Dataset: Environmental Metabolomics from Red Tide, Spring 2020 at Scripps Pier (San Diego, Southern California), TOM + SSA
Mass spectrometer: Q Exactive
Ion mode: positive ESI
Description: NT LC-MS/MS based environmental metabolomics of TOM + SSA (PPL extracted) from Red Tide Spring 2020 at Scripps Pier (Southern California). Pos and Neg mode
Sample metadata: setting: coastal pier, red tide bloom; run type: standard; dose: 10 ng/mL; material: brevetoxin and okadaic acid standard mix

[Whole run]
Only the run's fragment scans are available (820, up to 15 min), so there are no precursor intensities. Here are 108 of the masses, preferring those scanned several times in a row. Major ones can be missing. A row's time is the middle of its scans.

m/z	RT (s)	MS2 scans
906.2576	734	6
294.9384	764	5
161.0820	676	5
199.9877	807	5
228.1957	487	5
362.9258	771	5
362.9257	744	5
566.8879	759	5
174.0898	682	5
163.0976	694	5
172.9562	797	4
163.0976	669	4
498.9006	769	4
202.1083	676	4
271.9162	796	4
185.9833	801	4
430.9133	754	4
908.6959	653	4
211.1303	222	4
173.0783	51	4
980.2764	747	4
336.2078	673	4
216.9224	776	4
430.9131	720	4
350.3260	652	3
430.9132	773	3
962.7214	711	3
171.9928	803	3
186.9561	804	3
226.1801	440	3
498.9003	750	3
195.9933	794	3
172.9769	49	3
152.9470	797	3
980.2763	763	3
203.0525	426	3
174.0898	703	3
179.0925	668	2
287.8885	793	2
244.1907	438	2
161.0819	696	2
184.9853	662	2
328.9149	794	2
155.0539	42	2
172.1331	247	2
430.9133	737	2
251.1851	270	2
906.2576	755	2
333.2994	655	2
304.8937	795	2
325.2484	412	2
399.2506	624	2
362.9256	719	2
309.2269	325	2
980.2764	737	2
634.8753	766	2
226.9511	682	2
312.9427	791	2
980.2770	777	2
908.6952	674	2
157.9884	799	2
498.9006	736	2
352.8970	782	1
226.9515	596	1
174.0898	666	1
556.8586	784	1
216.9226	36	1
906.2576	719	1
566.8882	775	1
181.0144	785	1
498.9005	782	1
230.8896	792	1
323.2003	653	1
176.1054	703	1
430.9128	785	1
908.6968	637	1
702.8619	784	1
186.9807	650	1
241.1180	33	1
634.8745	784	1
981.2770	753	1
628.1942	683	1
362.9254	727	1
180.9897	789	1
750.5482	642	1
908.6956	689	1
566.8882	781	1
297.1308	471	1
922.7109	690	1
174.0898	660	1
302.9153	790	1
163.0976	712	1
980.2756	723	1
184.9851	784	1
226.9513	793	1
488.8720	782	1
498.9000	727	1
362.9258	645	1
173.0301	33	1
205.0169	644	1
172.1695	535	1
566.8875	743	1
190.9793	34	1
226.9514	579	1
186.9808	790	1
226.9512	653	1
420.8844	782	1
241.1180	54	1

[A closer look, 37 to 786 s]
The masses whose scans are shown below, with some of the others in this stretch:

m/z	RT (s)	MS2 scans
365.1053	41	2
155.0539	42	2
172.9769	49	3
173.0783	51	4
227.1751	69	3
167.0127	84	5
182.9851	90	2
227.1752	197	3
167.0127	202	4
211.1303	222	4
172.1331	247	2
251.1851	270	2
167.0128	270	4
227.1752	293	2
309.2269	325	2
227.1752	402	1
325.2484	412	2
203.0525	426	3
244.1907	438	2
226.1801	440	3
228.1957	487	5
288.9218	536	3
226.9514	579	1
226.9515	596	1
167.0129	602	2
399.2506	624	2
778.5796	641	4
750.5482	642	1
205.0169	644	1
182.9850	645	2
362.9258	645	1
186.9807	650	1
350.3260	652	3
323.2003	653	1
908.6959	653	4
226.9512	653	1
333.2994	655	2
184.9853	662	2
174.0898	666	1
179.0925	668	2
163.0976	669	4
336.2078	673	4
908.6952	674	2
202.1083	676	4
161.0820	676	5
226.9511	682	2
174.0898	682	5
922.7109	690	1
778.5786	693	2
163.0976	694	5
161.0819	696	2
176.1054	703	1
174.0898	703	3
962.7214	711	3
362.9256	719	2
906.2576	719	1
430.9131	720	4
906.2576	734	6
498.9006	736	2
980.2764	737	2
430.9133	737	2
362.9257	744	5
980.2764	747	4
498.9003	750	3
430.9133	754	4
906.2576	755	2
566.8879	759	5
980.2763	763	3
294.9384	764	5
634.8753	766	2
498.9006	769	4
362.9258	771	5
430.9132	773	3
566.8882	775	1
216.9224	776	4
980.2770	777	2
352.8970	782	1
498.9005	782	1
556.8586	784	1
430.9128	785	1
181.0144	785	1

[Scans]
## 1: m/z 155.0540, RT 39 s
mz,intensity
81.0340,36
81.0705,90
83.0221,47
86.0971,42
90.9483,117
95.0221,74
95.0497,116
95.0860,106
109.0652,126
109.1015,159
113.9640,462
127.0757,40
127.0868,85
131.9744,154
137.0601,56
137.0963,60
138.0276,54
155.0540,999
The ion is C3H8N4NaO2+.

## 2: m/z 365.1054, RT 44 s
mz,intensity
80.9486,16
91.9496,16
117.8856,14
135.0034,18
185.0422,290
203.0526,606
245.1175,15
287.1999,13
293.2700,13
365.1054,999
Ion C12H22NaO11+, likely [M+Na]+ of C12H22O11; structure open. Confidence 0.81.
Peak assignments: 365.1054 = precursor; 203.0526 = C6H12NaO6+; 185.0422 = C6H10NaO5+

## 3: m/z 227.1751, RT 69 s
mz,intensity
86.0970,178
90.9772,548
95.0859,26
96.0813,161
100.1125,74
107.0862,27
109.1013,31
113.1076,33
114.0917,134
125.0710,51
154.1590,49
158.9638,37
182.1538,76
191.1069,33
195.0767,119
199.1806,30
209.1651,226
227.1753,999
Ion formula probably C12H23N2O2+. Confidence 0.62.
Peak assignments: 227.1753 = precursor; 209.1651 = C12H21N2O+ loss of H2O; 199.1806 = C11H23N2O+ loss of CO; 182.1538 = C11H20NO+ loss of CH3NO; 154.1590 = C10H20N+ loss of C2H3NO2; 125.0710 = C6H9N2O+; 114.0917 = C6H12NO+; 113.1076 = C6H13N2+; 109.1013 = C8H13+; 107.0862 = C8H11+; 100.1125 = C6H14N+; 96.0813 = C6H10N+; 95.0859 = C7H11+; 86.0970 = C5H12N+

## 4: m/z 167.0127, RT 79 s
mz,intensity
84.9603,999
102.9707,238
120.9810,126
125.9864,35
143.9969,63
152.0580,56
Reads as inorganic or metal-containing ion. Confidence 0.80.

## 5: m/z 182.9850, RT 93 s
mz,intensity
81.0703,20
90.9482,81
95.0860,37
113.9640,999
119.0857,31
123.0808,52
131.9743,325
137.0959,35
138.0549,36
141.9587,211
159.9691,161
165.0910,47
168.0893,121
Reads as inorganic or metal-containing ion. This scan alone may not settle the call. Confidence 0.78.

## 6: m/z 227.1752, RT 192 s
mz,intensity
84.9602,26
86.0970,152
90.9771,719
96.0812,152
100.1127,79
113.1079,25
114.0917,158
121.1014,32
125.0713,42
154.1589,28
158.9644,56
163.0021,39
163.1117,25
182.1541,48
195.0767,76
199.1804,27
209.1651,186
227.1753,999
Ion formula probably C12H23N2O2+.

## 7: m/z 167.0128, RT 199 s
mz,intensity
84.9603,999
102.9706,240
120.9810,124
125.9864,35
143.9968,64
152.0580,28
Reads as inorganic or metal-containing ion. Confidence 0.80.

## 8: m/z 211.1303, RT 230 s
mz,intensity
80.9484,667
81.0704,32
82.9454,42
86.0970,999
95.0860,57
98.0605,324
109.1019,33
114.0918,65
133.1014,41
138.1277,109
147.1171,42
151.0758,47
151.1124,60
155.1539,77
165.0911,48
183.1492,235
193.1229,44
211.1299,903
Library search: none. No formula scored well.

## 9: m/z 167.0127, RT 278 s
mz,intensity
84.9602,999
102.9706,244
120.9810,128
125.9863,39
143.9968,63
Reads as inorganic or metal-containing ion. Confidence 0.80.

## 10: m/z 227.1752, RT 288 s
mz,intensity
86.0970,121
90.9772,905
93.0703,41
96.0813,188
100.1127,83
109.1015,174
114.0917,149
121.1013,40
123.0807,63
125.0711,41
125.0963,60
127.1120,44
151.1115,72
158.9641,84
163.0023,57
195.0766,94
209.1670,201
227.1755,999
Ion formula probably C12H23N2O2+.

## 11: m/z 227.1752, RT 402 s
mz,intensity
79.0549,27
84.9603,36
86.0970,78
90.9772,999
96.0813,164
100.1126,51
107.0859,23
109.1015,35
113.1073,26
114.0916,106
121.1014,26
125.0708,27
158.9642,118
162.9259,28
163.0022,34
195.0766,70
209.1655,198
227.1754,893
Ion formula probably C12H23N2O2+.

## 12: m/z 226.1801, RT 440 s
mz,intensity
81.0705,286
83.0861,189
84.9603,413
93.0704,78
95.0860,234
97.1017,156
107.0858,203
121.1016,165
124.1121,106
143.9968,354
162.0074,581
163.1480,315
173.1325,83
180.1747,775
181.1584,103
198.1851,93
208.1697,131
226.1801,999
Ion formula probably C13H24NO2+. Confidence 0.80.
Peak assignments: 226.1801 = precursor; 208.1697 = C13H22NO+ loss of H2O; 198.1851 = C12H24NO+ loss of CO; 181.1584 = C12H21O+ loss of CH3NO; 180.1747 = C12H22N+ loss of CH2O2; 173.1325 = C13H17+ loss of 2 H2O + NH3; 163.1480 = C12H19+ loss of CH5NO2; 124.1121 = C8H14N+; 121.1016 = C9H13+; 107.0858 = C8H11+; 97.1017 = C7H13+; 95.0860 = C7H11+; 93.0704 = C7H9+; 83.0861 = C6H11+; 81.0705 = C6H9+

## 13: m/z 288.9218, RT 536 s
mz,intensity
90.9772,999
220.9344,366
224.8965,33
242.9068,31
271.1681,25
Reads as inorganic or metal-containing ion. This scan alone may not settle the call. Confidence 0.78.

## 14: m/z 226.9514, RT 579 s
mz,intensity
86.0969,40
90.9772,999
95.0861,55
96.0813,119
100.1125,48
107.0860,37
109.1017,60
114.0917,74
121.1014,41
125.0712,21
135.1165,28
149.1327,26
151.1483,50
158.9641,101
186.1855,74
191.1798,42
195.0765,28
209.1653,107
Reads as salt cluster ion. This scan alone may not settle the call. Confidence 0.92.

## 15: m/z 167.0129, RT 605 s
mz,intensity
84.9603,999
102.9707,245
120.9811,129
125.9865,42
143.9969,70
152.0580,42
Reads as inorganic or metal-containing ion. Confidence 0.80.

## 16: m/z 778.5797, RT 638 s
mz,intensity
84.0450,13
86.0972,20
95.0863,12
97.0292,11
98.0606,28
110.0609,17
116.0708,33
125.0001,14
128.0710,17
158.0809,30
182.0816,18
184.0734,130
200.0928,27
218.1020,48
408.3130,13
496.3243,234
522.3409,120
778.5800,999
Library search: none. No formula scored well.

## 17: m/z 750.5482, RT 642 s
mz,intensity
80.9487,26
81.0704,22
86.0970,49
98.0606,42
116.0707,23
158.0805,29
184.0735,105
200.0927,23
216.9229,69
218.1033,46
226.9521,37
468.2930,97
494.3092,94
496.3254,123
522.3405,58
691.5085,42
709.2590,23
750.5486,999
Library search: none. Candidate ion formulas, none certain: C41H77NNaO9+ 0.15.

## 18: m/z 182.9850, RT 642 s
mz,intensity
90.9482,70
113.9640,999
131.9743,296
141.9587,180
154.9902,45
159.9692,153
Reads as inorganic or metal-containing ion. Confidence 0.80.

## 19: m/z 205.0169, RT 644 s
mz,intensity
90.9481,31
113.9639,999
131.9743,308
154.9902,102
Reads as inorganic or metal-containing ion. Confidence 0.80.

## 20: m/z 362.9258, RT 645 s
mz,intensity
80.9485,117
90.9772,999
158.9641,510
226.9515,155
Reads as salt cluster ion. Confidence 0.94.

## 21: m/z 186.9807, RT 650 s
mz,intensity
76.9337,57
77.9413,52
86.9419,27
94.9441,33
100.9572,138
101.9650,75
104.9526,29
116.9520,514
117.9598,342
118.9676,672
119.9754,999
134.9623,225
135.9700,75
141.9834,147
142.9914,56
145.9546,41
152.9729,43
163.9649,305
Reads as inorganic or metal-containing ion. Confidence 0.80.

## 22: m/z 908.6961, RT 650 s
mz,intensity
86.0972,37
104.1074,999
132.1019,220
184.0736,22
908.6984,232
Ion formula probably C56H94NO8+. Confidence 0.69.
Peak assignments: 908.6984 = precursor; 132.1019 = C6H14NO2+; 104.1074 = C5H14NO+

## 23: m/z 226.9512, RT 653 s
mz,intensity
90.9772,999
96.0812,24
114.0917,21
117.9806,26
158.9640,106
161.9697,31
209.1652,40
Reads as salt cluster ion. Confidence 0.80.

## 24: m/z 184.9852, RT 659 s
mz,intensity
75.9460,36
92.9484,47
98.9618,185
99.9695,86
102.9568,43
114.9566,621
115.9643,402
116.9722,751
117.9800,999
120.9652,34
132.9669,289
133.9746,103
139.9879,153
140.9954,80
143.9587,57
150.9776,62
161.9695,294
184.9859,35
Reads as inorganic or metal-containing ion. Confidence 0.80.

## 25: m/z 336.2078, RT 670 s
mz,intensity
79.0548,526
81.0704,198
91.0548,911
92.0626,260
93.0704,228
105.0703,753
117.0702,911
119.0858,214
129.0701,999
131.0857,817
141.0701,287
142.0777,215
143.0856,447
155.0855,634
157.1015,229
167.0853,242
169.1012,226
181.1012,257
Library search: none. Candidate ion formulas, none certain: C21H26N3O+ 0.22.

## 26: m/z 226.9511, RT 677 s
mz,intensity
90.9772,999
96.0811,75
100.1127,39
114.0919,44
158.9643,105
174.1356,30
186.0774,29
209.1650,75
Reads as salt cluster ion. This scan alone may not settle the call. Confidence 0.78.

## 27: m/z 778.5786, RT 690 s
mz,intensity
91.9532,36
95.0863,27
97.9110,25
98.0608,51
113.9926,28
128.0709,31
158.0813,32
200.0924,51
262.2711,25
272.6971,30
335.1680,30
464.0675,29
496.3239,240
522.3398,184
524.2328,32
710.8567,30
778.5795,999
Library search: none. No formula scored well.

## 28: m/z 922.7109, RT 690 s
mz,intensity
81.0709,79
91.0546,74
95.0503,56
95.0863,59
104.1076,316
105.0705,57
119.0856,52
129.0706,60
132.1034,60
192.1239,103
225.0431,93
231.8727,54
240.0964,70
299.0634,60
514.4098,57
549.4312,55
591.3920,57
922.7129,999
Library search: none. No formula scored well.

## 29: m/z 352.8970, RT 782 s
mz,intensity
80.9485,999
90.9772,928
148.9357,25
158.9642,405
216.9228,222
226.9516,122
Reads as inorganic or metal-containing ion. Confidence 0.80.

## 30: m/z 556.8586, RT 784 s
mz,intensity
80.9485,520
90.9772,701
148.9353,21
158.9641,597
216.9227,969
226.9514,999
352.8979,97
Reads as inorganic or metal-containing ion. Confidence 0.80.

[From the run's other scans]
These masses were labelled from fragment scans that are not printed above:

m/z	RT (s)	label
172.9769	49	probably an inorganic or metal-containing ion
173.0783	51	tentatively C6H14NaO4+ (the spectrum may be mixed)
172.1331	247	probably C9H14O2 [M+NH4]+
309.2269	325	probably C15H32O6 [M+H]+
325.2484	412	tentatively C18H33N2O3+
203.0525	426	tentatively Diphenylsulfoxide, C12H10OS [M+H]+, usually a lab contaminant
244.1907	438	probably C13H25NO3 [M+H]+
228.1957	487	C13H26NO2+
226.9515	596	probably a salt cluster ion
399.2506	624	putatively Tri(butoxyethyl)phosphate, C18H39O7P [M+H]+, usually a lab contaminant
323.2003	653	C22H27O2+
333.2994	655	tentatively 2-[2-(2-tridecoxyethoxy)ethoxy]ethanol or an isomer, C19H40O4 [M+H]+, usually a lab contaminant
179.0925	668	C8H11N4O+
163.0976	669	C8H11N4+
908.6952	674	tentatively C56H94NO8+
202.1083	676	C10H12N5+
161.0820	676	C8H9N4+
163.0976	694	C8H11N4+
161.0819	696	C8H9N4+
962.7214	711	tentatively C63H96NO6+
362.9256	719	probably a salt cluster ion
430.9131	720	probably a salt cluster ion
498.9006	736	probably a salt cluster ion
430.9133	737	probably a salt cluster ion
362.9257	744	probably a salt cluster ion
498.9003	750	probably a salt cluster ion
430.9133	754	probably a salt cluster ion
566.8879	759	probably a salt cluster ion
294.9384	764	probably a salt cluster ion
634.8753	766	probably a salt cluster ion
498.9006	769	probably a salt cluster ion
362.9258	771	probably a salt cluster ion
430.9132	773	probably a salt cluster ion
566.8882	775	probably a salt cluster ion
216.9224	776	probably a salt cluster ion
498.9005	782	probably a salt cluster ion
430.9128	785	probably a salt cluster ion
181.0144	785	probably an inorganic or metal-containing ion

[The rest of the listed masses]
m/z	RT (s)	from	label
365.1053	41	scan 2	probably C12H22O11 [M+Na]+
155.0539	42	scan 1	probably C3H8N4NaO2+
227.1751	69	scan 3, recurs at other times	tentatively C12H23N2O2+ (perhaps background, or a peak's tail)
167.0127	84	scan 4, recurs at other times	probably an inorganic or metal-containing ion (perhaps background, or a peak's tail)
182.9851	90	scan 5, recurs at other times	probably an inorganic or metal-containing ion (perhaps background, or a peak's tail)
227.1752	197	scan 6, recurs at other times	tentatively C12H23N2O2+ (perhaps background, or a peak's tail)
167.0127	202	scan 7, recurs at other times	probably an inorganic or metal-containing ion (perhaps background, or a peak's tail)
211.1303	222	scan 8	unassigned
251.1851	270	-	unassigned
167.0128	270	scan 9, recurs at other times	probably an inorganic or metal-containing ion (perhaps background, or a peak's tail)
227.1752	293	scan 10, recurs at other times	tentatively C12H23N2O2+ (perhaps background, or a peak's tail)
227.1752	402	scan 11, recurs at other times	tentatively C12H23N2O2+ (perhaps background, or a peak's tail)
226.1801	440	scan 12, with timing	probably [M+H-H2O]+ of the molecule that gives 244.1907 (C13H25NO3)
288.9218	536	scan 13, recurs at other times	probably an inorganic or metal-containing ion (perhaps background, or a peak's tail)
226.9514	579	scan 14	probably a salt cluster ion
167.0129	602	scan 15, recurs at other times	probably an inorganic or metal-containing ion (perhaps background, or a peak's tail)
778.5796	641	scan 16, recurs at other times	unassigned (perhaps background, or a peak's tail)
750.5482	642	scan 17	unassigned
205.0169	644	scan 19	probably an inorganic or metal-containing ion
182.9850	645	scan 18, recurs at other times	probably an inorganic or metal-containing ion (perhaps background, or a peak's tail)
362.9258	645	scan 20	probably a salt cluster ion
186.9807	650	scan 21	probably an inorganic or metal-containing ion
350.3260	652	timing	probably [M+NH4]+ of the molecule that gives 333.2994 (tentatively 2-[2-(2-tridecoxyethoxy)ethoxy]ethanol or an isomer), usually a lab contaminant
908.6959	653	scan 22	tentatively C56H94NO8+
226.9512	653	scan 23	probably a salt cluster ion
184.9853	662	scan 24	probably an inorganic or metal-containing ion
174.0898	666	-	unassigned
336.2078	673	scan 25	unassigned
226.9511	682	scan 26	probably a salt cluster ion
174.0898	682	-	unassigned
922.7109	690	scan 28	unassigned
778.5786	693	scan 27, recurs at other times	unassigned (perhaps background, or a peak's tail)
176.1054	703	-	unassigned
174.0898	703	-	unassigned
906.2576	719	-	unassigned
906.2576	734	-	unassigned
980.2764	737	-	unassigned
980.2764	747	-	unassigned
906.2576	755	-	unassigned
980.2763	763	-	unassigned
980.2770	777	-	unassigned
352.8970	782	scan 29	probably an inorganic or metal-containing ion
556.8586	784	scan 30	probably an inorganic or metal-containing ion

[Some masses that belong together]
- At 438 s, 2 masses probably come from one molecule, C13H25NO3: 244.1907 [M+H]+ and 226.1801 [M+H-H2O]+.
- At 655 s, 2 masses probably come from one molecule, tentatively 2-[2-(2-tridecoxyethoxy)ethoxy]ethanol or an isomer (C19H40O4), usually a lab contaminant: 333.2994 [M+H]+ and 350.3260 [M+NH4]+.